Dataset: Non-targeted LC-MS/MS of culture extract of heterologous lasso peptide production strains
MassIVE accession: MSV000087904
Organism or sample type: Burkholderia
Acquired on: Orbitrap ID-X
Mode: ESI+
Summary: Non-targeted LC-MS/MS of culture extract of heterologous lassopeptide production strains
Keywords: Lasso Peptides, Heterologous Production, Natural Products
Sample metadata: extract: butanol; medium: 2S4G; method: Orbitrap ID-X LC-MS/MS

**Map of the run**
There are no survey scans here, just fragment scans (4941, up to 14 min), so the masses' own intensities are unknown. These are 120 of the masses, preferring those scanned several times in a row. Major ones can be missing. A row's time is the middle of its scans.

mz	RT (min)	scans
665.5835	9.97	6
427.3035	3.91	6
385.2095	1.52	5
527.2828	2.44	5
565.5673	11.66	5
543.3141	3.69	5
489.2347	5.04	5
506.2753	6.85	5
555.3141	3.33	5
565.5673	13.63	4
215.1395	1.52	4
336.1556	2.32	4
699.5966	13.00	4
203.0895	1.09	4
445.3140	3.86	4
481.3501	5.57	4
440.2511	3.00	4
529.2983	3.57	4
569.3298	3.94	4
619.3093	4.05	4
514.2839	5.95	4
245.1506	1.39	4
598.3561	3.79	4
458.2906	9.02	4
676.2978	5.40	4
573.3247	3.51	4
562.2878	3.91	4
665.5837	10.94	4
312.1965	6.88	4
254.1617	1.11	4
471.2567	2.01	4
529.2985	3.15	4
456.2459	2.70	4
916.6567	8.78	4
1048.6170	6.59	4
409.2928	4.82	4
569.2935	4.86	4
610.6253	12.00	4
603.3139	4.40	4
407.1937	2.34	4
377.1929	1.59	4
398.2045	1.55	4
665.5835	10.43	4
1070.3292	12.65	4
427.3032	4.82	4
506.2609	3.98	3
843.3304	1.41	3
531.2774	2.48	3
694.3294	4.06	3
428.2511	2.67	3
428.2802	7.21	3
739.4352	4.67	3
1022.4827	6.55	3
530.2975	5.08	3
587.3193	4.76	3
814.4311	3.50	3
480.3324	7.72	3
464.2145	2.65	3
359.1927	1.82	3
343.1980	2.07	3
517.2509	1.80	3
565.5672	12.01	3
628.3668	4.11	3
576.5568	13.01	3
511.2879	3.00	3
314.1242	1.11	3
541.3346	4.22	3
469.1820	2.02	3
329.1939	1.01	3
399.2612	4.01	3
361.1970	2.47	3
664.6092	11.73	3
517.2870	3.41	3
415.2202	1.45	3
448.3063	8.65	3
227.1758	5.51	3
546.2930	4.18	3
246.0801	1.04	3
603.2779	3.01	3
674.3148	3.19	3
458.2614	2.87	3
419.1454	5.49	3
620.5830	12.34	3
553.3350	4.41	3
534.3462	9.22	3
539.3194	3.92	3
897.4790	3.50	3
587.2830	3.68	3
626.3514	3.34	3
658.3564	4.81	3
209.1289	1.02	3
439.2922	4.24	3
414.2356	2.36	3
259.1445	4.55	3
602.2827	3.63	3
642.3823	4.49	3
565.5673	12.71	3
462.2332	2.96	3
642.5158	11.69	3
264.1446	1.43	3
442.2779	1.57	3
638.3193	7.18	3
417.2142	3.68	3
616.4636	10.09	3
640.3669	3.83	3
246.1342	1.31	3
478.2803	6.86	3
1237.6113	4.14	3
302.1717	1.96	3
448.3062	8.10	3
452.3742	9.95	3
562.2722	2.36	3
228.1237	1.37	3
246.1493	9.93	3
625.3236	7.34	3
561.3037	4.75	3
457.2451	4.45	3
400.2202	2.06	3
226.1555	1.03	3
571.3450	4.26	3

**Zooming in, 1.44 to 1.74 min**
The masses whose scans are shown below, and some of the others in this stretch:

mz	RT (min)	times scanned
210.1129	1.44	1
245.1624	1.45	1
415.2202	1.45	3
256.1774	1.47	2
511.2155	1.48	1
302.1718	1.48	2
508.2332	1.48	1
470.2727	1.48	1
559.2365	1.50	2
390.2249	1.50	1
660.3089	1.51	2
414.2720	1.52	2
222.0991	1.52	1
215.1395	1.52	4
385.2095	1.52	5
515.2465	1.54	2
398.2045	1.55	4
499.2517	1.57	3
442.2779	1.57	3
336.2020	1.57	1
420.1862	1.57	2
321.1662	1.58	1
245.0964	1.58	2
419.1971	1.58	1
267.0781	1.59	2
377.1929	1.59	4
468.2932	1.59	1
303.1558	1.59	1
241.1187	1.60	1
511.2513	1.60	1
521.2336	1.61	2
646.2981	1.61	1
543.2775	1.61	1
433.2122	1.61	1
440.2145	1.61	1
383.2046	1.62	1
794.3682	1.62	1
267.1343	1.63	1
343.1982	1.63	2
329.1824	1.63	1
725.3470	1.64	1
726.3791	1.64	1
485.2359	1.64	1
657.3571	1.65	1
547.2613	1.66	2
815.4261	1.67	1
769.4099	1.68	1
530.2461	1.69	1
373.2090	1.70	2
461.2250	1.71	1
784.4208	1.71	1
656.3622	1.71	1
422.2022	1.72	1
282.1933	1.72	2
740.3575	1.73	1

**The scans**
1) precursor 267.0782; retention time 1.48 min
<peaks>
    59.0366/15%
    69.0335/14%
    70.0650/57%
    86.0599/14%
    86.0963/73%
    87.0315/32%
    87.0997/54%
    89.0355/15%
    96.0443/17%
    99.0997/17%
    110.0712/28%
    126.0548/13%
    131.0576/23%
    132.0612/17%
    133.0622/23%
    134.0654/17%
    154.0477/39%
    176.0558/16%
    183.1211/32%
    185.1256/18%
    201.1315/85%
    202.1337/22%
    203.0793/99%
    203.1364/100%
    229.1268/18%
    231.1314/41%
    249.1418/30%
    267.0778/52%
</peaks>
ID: Ion C10H16N2NaO3S+, likely [M+Na]+ of C10H16N2O3S; structure open. Another ion of the same compound would help confirm this. Confidence 0.72.
Peak assignments: 69.0335 C4H5O+; 70.0650 C4H8N+; 86.0599 C4H8NO+; 86.0963 C5H12N+; 96.0443 C5H6NO+; 126.0548 C6H8NO2+; 131.0576 C6H8N2Na+; 133.0622 C7H10NaO+; 154.0477 C5H9NNaO3+; 176.0558 C7H9N2NaO2+•; 203.0793 C9H12N2NaO2+ (loss of CH4OS); 267.0778 precursor

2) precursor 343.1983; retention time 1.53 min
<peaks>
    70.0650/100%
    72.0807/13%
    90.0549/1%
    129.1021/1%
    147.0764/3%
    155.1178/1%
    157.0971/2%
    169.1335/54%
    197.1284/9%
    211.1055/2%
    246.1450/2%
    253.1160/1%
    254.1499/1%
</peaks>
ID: Ion C15H27N4O5+, likely [M+H]+ of C15H26N4O5; structure open. Confidence 0.99. Likely class: Polypeptides.
Candidates for C15H26N4O5 [M+H]+, with the chance of each: CC(NC(=O)CNC(=O)C(NC(=O)C1CCCN1)C(C)C)C(=O)O (in silico) (0.19); not listed (0.81)
Peak assignments: 70.0650 C4H8N+; 72.0807 C4H10N+; 169.1335 C9H17N2O+; 197.1284 C10H17N2O2+

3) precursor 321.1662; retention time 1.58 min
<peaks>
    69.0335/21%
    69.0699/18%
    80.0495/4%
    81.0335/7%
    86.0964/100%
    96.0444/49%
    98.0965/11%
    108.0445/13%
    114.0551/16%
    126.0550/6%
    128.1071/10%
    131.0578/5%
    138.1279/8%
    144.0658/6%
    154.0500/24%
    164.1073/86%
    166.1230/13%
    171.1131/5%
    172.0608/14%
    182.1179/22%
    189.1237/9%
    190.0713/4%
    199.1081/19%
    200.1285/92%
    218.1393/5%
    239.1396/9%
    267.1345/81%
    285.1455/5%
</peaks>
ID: Ion C13H25N2O7+, likely [M+H]+ of C13H24N2O7; structure open. Confidence 0.95.
Peak assignments: 69.0335 C4H5O+; 69.0699 C5H9+; 80.0495 C5H6N+; 81.0335 C5H5O+; 86.0964 C5H12N+; 96.0444 C5H6NO+; 98.0965 C6H12N+; 108.0445 C6H6NO+; 114.0551 C5H8NO2+; 126.0550 C6H8NO2+; 128.1071 C7H14NO+; 138.1279 C9H16N+; 144.0658 C6H10NO3+; 154.0500 C7H8NO3+; 164.1073 C10H14NO+; 166.1230 C10H16NO+; 171.1131 C8H15N2O2+; 172.0608 C7H10NO4+; 182.1179 C10H16NO2+; 189.1237 C8H17N2O3+; 190.0713 C7H12NO5+; 199.1081 C9H15N2O3+; 200.1285 C10H18NO3+; 218.1393 C10H20NO4+; 239.1396 C12H19N2O3+; 267.1345 C13H19N2O4+ (loss of 3 H2O); 285.1455 C13H21N2O5+ (loss of 2 H2O)

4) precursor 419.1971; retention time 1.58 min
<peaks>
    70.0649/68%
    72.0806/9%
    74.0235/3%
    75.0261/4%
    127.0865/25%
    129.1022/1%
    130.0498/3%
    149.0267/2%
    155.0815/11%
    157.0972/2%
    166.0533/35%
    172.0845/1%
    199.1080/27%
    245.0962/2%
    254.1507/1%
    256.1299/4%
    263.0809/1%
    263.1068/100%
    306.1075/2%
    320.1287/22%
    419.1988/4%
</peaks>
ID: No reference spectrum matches. No confident formula. By mass alone: 155.0815 C7H11N2O2+, 127.0865 C6H11N2O+, 72.0806 C4H10N+, 70.0649 C4H8N+. Commonly read as 70.0649 (proline immonium), though other structures fit.

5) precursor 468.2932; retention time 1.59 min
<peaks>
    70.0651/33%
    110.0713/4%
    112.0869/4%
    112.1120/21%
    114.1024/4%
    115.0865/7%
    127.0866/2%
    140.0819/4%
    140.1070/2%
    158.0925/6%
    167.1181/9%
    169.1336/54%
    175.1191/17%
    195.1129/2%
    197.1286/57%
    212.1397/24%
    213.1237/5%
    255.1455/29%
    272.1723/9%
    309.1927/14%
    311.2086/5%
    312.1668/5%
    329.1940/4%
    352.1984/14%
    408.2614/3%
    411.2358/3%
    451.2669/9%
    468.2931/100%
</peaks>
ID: Ion C21H38N7O5+, likely [M+H]+ of C21H37N7O5; structure open. Confidence 0.79.
Peak assignments: 70.0651 C4H8N+; 110.0713 C5H8N3+; 112.0869 C5H10N3+; 112.1120 C7H14N+; 114.1024 C5H12N3+; 115.0865 C5H11N2O+; 127.0866 C6H11N2O+; 140.0819 C6H10N3O+; 140.1070 C8H14NO+; 158.0925 C6H12N3O2+; 167.1181 C9H15N2O+; 169.1336 C9H17N2O+; 175.1191 C6H15N4O2+; 195.1129 C10H15N2O2+; 197.1286 C10H17N2O2+; 212.1397 C10H18N3O2+; 213.1237 C10H17N2O3+; 255.1455 C11H19N4O3+; 272.1723 C11H22N5O3+; 309.1927 C15H25N4O3+; 311.2086 C15H27N4O3+; 312.1668 C13H22N5O4+; 329.1940 C13H25N6O4+; 352.1984 C16H26N5O4+; 408.2614 C20H34N5O4+ (loss of CH4N2O); 411.2358 C18H31N6O5+ (loss of C3H7N); 451.2669 C21H35N6O5+ (loss of NH3); 468.2931 precursor

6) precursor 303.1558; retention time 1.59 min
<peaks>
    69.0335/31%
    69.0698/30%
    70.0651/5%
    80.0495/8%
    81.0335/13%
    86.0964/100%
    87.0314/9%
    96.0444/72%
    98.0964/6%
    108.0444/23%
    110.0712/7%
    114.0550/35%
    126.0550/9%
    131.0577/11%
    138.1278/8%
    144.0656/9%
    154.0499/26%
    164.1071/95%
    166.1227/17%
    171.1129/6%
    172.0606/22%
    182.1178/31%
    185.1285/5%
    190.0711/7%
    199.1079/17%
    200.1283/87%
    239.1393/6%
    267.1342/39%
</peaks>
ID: Elutes with scan 3, and together they fit one molecule, C13H24N2O7, as [M+H]+ there and [M+H-H2O]+ here. The ion is then C13H23N2O6+.
Peak assignments: 69.0335 C4H5O+; 69.0698 C5H9+; 70.0651 C4H8N+; 80.0495 C5H6N+; 81.0335 C5H5O+; 86.0964 C5H12N+; 96.0444 C5H6NO+; 98.0964 C6H12N+; 108.0444 C6H6NO+; 114.0550 C5H8NO2+; 126.0550 C6H8NO2+; 138.1278 C9H16N+; 144.0656 C6H10NO3+; 154.0499 C7H8NO3+; 164.1071 C10H14NO+; 166.1227 C10H16NO+; 171.1129 C8H15N2O2+; 172.0606 C7H10NO4+; 182.1178 C10H16NO2+; 185.1285 C9H17N2O2+; 190.0711 C7H12NO5+; 199.1079 C9H15N2O3+; 200.1283 C10H18NO3+; 239.1393 C12H19N2O3+ (loss of CH2O2 + H2O); 267.1342 C13H19N2O4+ (loss of 2 H2O)

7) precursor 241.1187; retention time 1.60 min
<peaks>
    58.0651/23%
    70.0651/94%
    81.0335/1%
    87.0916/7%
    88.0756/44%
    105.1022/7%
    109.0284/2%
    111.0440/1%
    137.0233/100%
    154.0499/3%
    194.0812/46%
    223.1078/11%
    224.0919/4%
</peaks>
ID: Ion C11H17N2O4+, likely [M+H]+ of C11H16N2O4; structure open. Confidence 0.98. Likely class: Benzene and substituted derivatives.
Candidates for C11H16N2O4 [M+H]+, with the chance of each: NCCC(O)CNC(=O)c1cccc(O)c1O (in silico) (0.06); NCCC(O)CNC(=O)c1cc(O)ccc1O (in silico) (0.05); not listed (0.89)
Peak assignments: 58.0651 C3H8N+; 70.0651 C4H8N+; 87.0916 C4H11N2+; 88.0756 C4H10NO+; 105.1022 C4H13N2O+; 137.0233 C7H5O3+; 194.0812 C10H12NO3+ (loss of CH5NO); 223.1078 C11H15N2O3+ (loss of H2O)

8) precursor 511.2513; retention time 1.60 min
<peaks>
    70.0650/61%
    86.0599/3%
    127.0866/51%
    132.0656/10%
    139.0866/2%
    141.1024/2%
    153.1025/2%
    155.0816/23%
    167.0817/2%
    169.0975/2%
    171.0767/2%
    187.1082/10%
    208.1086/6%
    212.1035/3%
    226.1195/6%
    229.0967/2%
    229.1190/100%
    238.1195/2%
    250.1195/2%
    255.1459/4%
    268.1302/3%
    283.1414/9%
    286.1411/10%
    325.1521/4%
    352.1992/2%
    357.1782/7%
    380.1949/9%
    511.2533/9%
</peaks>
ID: Ion C22H35N6O8+, likely [M+H]+ of C22H34N6O8; structure open. Confidence 0.98. Likely class: Polypeptides.
Candidates for C22H34N6O8 [M+H]+, with the chance of each: CC(NC(=O)C1CCCN1C(=O)CN)C(=O)NCC(=O)N1CCCC1C(=O)N1CC(O)CC1C(=O)O (in silico) (0.11); not listed (0.89)
Peak assignments: 70.0650 C4H8N+; 127.0866 C6H11N2O+; 132.0656 C5H10NO3+; 155.0816 C7H11N2O2+; 187.1082 C8H15N2O3+; 208.1086 C10H14N3O2+; 226.1195 C10H16N3O3+; 511.2533 precursor

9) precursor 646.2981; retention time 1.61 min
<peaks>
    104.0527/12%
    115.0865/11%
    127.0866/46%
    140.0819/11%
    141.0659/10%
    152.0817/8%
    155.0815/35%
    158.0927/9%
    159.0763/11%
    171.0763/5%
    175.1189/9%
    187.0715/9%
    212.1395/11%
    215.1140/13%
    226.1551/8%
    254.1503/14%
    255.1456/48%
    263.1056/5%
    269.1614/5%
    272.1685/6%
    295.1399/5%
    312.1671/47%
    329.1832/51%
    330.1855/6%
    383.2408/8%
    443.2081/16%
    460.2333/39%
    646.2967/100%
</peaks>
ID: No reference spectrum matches. No confident formula. By mass alone: 171.0763 C7H11N2O3+, 159.0763 C6H11N2O3+, 158.0927 C6H12N3O2+, 155.0815 C7H11N2O2+, 152.0817 C7H10N3O+, 141.0659 C6H9N2O2+, 140.0819 C6H10N3O+, 127.0866 C6H11N2O+, 115.0865 C5H11N2O+.

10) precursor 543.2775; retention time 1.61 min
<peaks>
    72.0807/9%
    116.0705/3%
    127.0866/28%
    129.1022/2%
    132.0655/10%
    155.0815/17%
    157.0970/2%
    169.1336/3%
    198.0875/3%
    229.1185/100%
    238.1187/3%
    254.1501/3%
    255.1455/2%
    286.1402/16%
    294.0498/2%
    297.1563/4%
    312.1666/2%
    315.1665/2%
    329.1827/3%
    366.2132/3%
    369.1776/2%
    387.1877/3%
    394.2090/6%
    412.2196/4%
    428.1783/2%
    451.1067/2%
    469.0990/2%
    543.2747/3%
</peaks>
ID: Ion C23H39N6O9+, likely [M+H]+ of C23H38N6O9; structure open. Confidence 0.98. Likely class: Polypeptides.
Peak assignments: 72.0807 C4H10N+; 127.0866 C6H11N2O+; 132.0655 C5H10NO3+; 155.0815 C7H11N2O2+; 229.1185 C10H17N2O4+; 286.1402 C12H20N3O5+; 394.2090 C18H28N5O5+; 543.2747 precursor

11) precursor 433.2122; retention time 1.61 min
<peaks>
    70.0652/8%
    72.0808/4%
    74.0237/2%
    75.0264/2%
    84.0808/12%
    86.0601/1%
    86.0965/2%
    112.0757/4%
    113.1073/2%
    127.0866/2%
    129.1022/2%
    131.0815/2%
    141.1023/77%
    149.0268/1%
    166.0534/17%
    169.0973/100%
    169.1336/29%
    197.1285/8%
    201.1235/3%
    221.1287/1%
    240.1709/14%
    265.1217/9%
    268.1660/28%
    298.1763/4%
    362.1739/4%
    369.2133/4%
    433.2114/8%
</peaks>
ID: Ion C18H33N4O6S+, likely [M+H]+ of C18H32N4O6S; structure open. Confidence 0.98. Likely class: Polypeptides.
Candidates for C18H32N4O6S [M+H]+, with the chance of each: CC(N)C(=O)N1CCCC1C(=O)NC(C(=O)NC(CCS(C)=O)C(=O)O)C(C)C (in silico) (0.14); not listed (0.86)
Peak assignments: 70.0652 C4H8N+; 84.0808 C5H10N+; 141.1023 C7H13N2O+; 166.0534 C5H12NO3S+; 169.0973 C8H13N2O2+; 169.1336 C9H17N2O+; 197.1285 C10H17N2O2+; 240.1709 C12H22N3O2+; 265.1217 C10H21N2O4S+; 268.1660 C13H22N3O3+; 298.1763 C14H24N3O4+; 362.1739 C15H28N3O5S+ (loss of C3H5NO); 369.2133 C17H29N4O5+ (loss of CH4OS); 433.2114 precursor

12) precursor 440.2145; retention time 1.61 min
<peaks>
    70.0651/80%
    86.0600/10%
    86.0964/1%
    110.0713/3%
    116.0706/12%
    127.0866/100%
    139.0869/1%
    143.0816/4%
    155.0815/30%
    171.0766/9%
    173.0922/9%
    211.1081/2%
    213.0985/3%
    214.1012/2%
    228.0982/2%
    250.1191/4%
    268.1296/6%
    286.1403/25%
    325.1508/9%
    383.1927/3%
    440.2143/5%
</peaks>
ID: [M+H]+ of C19H29N5O7; a weak lead is NCC(=O)N1CCCC1C(=O)N1CC(O)CC1C(=O)NCC(=O)N1CCCC1C(=O)O or something close to it. Confidence 0.69.
Peak assignments: 70.0651 C4H8N+; 86.0600 C4H8NO+; 116.0706 C5H10NO2+; 127.0866 C6H11N2O+; 155.0815 C7H11N2O2+; 171.0766 C7H11N2O3+; 173.0922 C7H13N2O3+; 268.1296 C12H18N3O4+; 286.1403 C12H20N3O5+; 325.1508 C14H21N4O5+; 440.2143 precursor

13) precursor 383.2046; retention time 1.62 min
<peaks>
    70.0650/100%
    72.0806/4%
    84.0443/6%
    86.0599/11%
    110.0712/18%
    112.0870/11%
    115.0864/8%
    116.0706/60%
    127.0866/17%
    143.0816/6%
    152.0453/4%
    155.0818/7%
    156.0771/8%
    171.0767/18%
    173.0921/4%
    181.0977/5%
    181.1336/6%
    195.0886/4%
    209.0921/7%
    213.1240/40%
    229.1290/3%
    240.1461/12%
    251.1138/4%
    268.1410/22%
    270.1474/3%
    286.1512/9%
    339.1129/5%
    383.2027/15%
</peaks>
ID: Ion C16H27N6O5+, likely [M+H]+ of C16H26N6O5; structure open. Confidence 0.77.
Candidates for C16H26N6O5 [M+H]+, with the chance of each: N=C(N)NCCCC(NC(=O)C1CCC(=O)N1)C(=O)N1CCCC1C(=O)O (in silico) (0.15); not listed (0.85)
Peak assignments: 70.0650 C4H8N+; 72.0806 C4H10N+; 84.0443 C4H6NO+; 86.0599 C4H8NO+; 110.0712 C5H8N3+; 112.0870 C5H10N3+; 115.0864 C5H11N2O+; 116.0706 C5H10NO2+; 127.0866 C6H11N2O+; 143.0816 C6H11N2O2+; 152.0453 C6H6N3O2+; 155.0818 C7H11N2O2+; 156.0771 C6H10N3O2+; 171.0767 C7H11N2O3+; 181.0977 C9H13N2O2+; 181.1336 C10H17N2O+; 209.0921 C10H13N2O3+; 213.1240 C10H17N2O3+; 240.1461 C10H18N5O2+; 268.1410 C11H18N5O3+; 286.1512 C11H20N5O4+ (loss of C5H7NO); 383.2027 precursor

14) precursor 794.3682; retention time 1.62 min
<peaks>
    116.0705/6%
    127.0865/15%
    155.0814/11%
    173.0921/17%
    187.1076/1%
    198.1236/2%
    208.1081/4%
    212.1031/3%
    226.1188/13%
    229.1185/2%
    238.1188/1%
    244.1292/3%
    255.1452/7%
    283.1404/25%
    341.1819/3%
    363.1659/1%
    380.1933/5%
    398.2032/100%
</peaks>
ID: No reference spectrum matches. No confident formula. By mass alone: 173.0921 C7H13N2O3+, 155.0814 C7H11N2O2+, 127.0865 C6H11N2O+, 116.0705 C5H10NO2+.

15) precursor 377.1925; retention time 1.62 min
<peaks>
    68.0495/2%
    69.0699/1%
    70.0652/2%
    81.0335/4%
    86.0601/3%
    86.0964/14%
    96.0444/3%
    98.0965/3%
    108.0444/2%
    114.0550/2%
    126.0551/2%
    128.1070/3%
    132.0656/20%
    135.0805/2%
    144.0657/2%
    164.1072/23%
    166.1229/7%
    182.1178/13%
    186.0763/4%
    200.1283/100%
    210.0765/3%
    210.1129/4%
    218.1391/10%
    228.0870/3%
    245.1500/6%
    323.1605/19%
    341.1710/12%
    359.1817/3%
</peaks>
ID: Ion C16H29N2O8+, likely [M+H]+ of C16H28N2O8; structure open. Confidence 0.81.
Peak assignments: 81.0335 C5H5O+; 86.0964 C5H12N+; 132.0656 C5H10NO3+; 164.1072 C10H14NO+; 166.1229 C10H16NO+; 182.1178 C10H16NO2+; 186.0763 C8H12NO4+; 200.1283 C10H18NO3+; 218.1391 C10H20NO4+; 245.1500 C11H21N2O4+; 323.1605 C16H23N2O5+ (loss of 3 H2O); 341.1710 C16H25N2O6+ (loss of 2 H2O)

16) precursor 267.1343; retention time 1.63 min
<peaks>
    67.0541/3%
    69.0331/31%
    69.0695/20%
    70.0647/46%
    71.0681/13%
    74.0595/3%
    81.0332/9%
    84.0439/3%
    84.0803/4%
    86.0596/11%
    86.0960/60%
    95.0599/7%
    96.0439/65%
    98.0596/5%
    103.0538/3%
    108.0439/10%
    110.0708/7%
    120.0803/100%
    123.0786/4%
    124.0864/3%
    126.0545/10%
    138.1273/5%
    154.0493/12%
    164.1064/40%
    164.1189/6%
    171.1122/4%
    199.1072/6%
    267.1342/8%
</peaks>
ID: Best ion formula, uncertain: C13H19N2O4+. The call may need more than this one scan. Confidence 0.69.
Candidates for C13H18N2O4 [M+H]+, with the chance of each: CC(=O)NC(CCCCn1cccc1C=O)C(=O)O (in silico) (0.12); not listed (0.88)
Peak assignments: 69.0331 C4H5O+; 69.0695 C5H9+; 70.0647 C4H8N+; 81.0332 C5H5O+; 86.0596 C4H8NO+; 86.0960 C5H12N+; 95.0599 C5H7N2+; 96.0439 C5H6NO+; 98.0596 C5H8NO+; 108.0439 C6H6NO+; 120.0803 C8H10N+; 126.0545 C6H8NO2+; 138.1273 C9H16N+; 154.0493 C7H8NO3+; 164.1064 C10H14NO+; 199.1072 C9H15N2O3+ (loss of C4H4O); 267.1342 precursor

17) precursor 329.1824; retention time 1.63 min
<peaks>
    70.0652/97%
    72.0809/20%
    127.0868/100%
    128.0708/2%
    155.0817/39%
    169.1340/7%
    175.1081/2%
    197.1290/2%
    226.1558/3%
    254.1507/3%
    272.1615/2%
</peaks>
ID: Ion C14H25N4O5+, likely [M+H]+ of C14H24N4O5; structure open. Confidence 0.99. Likely class: Polypeptides.
Candidates for C14H24N4O5 [M+H]+, with the chance of each: CC(C)C(NC(=O)C1CCCN1C(=O)CN)C(=O)NCC(=O)O (in silico) (0.20); not listed (0.80)
Peak assignments: 70.0652 C4H8N+; 72.0809 C4H10N+; 127.0868 C6H11N2O+; 155.0817 C7H11N2O2+; 169.1340 C9H17N2O+

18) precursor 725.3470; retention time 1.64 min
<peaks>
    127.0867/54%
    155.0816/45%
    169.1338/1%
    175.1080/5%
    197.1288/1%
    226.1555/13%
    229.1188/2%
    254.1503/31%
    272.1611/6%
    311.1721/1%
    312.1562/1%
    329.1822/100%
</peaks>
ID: Best ion formula, uncertain: C31H49N8O12+. Another ion of the same compound would help confirm this. Confidence 0.64.
Peak assignments: 127.0867 C6H11N2O+; 155.0816 C7H11N2O2+; 175.1080 C7H15N2O3+; 226.1555 C11H20N3O2+; 254.1503 C12H20N3O3+; 329.1822 C14H25N4O5+

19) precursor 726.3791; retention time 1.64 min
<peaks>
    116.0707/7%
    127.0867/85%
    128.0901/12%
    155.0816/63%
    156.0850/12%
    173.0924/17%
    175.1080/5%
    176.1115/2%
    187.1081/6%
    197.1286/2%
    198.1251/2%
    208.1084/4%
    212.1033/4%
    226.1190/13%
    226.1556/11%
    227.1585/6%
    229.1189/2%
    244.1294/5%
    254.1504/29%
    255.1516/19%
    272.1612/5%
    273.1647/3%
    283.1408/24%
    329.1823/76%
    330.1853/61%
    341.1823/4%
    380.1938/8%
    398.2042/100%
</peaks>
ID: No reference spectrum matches. No confident formula. By mass alone: 173.0924 C7H13N2O3+, 155.0816 C7H11N2O2+, 127.0867 C6H11N2O+, 116.0707 C5H10NO2+.

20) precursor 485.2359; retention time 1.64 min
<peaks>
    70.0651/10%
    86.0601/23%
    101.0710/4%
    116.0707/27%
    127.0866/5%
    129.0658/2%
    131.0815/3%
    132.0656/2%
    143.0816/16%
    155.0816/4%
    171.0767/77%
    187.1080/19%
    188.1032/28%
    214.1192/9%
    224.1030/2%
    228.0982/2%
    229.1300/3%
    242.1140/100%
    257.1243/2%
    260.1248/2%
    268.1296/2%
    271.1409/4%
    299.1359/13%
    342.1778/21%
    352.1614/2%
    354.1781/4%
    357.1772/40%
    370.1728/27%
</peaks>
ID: Ion C20H33N6O8+, likely [M+H]+ of C20H32N6O8; structure open. Confidence 0.99.
Peak assignments: 70.0651 C4H8N+; 86.0601 C4H8NO+; 116.0707 C5H10NO2+; 127.0866 C6H11N2O+; 143.0816 C6H11N2O2+; 171.0767 C7H11N2O3+; 187.1080 C8H15N2O3+; 188.1032 C7H14N3O3+; 214.1192 C9H16N3O3+; 242.1140 C10H16N3O4+; 271.1409 C11H19N4O4+; 299.1359 C12H19N4O5+; 342.1778 C14H24N5O5+; 357.1772 C15H25N4O6+; 370.1728 C15H24N5O6+

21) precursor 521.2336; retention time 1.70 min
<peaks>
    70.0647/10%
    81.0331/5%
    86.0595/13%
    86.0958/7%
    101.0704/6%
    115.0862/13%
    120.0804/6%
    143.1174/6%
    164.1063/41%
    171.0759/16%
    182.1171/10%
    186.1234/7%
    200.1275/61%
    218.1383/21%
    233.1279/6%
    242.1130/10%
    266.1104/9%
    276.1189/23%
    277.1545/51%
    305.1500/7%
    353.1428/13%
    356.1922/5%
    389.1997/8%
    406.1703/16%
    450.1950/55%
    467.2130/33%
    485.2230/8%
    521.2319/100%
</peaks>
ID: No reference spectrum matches. No confident formula. By mass alone: 120.0804 C8H10N+, 115.0862 C5H11N2O+, 101.0704 C4H9N2O+, 86.0595 C4H8NO+, 70.0647 C4H8N+. Commonly read as 70.0647 (proline immonium), though other structures fit.

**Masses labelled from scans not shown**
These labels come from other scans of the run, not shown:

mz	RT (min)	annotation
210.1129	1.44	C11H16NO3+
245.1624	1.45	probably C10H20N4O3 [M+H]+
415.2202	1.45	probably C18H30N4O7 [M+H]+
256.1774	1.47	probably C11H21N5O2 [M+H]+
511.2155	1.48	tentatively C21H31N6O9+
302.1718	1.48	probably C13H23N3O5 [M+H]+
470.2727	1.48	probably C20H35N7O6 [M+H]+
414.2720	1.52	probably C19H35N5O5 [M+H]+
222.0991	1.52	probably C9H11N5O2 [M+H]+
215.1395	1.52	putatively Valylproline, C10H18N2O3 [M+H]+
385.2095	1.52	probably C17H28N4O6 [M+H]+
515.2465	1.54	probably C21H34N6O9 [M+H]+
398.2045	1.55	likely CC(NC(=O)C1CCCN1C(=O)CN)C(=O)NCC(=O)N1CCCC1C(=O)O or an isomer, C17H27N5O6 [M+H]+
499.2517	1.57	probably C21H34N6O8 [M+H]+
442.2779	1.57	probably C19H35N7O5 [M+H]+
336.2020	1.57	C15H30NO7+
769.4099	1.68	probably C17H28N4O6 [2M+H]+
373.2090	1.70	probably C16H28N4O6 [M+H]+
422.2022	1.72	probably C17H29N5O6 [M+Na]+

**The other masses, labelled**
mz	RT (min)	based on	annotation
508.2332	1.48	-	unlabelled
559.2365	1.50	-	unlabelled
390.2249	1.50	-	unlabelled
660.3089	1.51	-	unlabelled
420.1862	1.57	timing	probably [M+Na]+ of the molecule that gives 398.2045 (C17H27N5O6)
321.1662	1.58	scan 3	probably C13H24N2O7 [M+H]+
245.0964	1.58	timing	probably [M+H]+ of the molecule that gives 267.0781 (C10H16N2O3S)
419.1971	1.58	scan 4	unlabelled
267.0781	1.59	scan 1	probably C10H16N2O3S [M+Na]+
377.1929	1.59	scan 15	probably C16H28N2O8 [M+H]+
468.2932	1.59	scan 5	probably C21H37N7O5 [M+H]+
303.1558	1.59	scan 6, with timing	probably [M+H-H2O]+ of the molecule that gives 321.1662 (C13H24N2O7)
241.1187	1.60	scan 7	probably C11H16N2O4 [M+H]+
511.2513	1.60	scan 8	probably C22H34N6O8 [M+H]+
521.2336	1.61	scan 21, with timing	probably [M+Na]+ of the molecule that gives 499.2517 (C21H34N6O8)
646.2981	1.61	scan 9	unlabelled
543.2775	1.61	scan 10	probably C23H38N6O9 [M+H]+
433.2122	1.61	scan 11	probably C18H32N4O6S [M+H]+
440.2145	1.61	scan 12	tentatively NCC(=O)N1CCCC1C(=O)N1CC(O)CC1C(=O)NCC(=O)N1CCCC1C(=O)O or an isomer, C19H29N5O7 [M+H]+
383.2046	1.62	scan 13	probably C16H26N6O5 [M+H]+
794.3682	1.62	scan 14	unlabelled
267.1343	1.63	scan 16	tentatively C13H19N2O4+
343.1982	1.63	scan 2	probably C15H26N4O5 [M+H]+
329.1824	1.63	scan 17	probably C14H24N4O5 [M+H]+
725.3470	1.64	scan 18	tentatively C31H49N8O12+
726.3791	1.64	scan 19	unlabelled
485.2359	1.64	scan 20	probably C20H32N6O8 [M+H]+
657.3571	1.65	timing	probably [2M+H]+ of the molecule that gives 329.1824 (C14H24N4O5)
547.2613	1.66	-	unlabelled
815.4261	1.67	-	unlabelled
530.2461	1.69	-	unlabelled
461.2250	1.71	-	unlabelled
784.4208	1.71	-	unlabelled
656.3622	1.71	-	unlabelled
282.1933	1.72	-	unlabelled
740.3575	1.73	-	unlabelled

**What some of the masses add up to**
- At 1.55 min, 2 masses probably come from one molecule, likely CC(NC(=O)C1CCCN1C(=O)CN)C(=O)NCC(=O)N1CCCC1C(=O)O or an isomer (C17H27N5O6): 398.2045 [M+H]+ and 420.1862 [M+Na]+.
- At 1.57 min, 2 masses probably come from one molecule, C21H34N6O8: 499.2517 [M+H]+ and 521.2336 [M+Na]+.
- At 1.58 min, 2 masses probably come from one molecule, C13H24N2O7: 321.1662 [M+H]+ and 303.1558 [M+H-H2O]+.
- At 1.59 min, 2 masses probably come from one molecule, C10H16N2O3S: 267.0781 [M+Na]+ and 245.0964 [M+H]+.
- At 1.63 min, 2 masses probably come from one molecule, C14H24N4O5: 329.1824 [M+H]+ and 657.3571 [2M+H]+.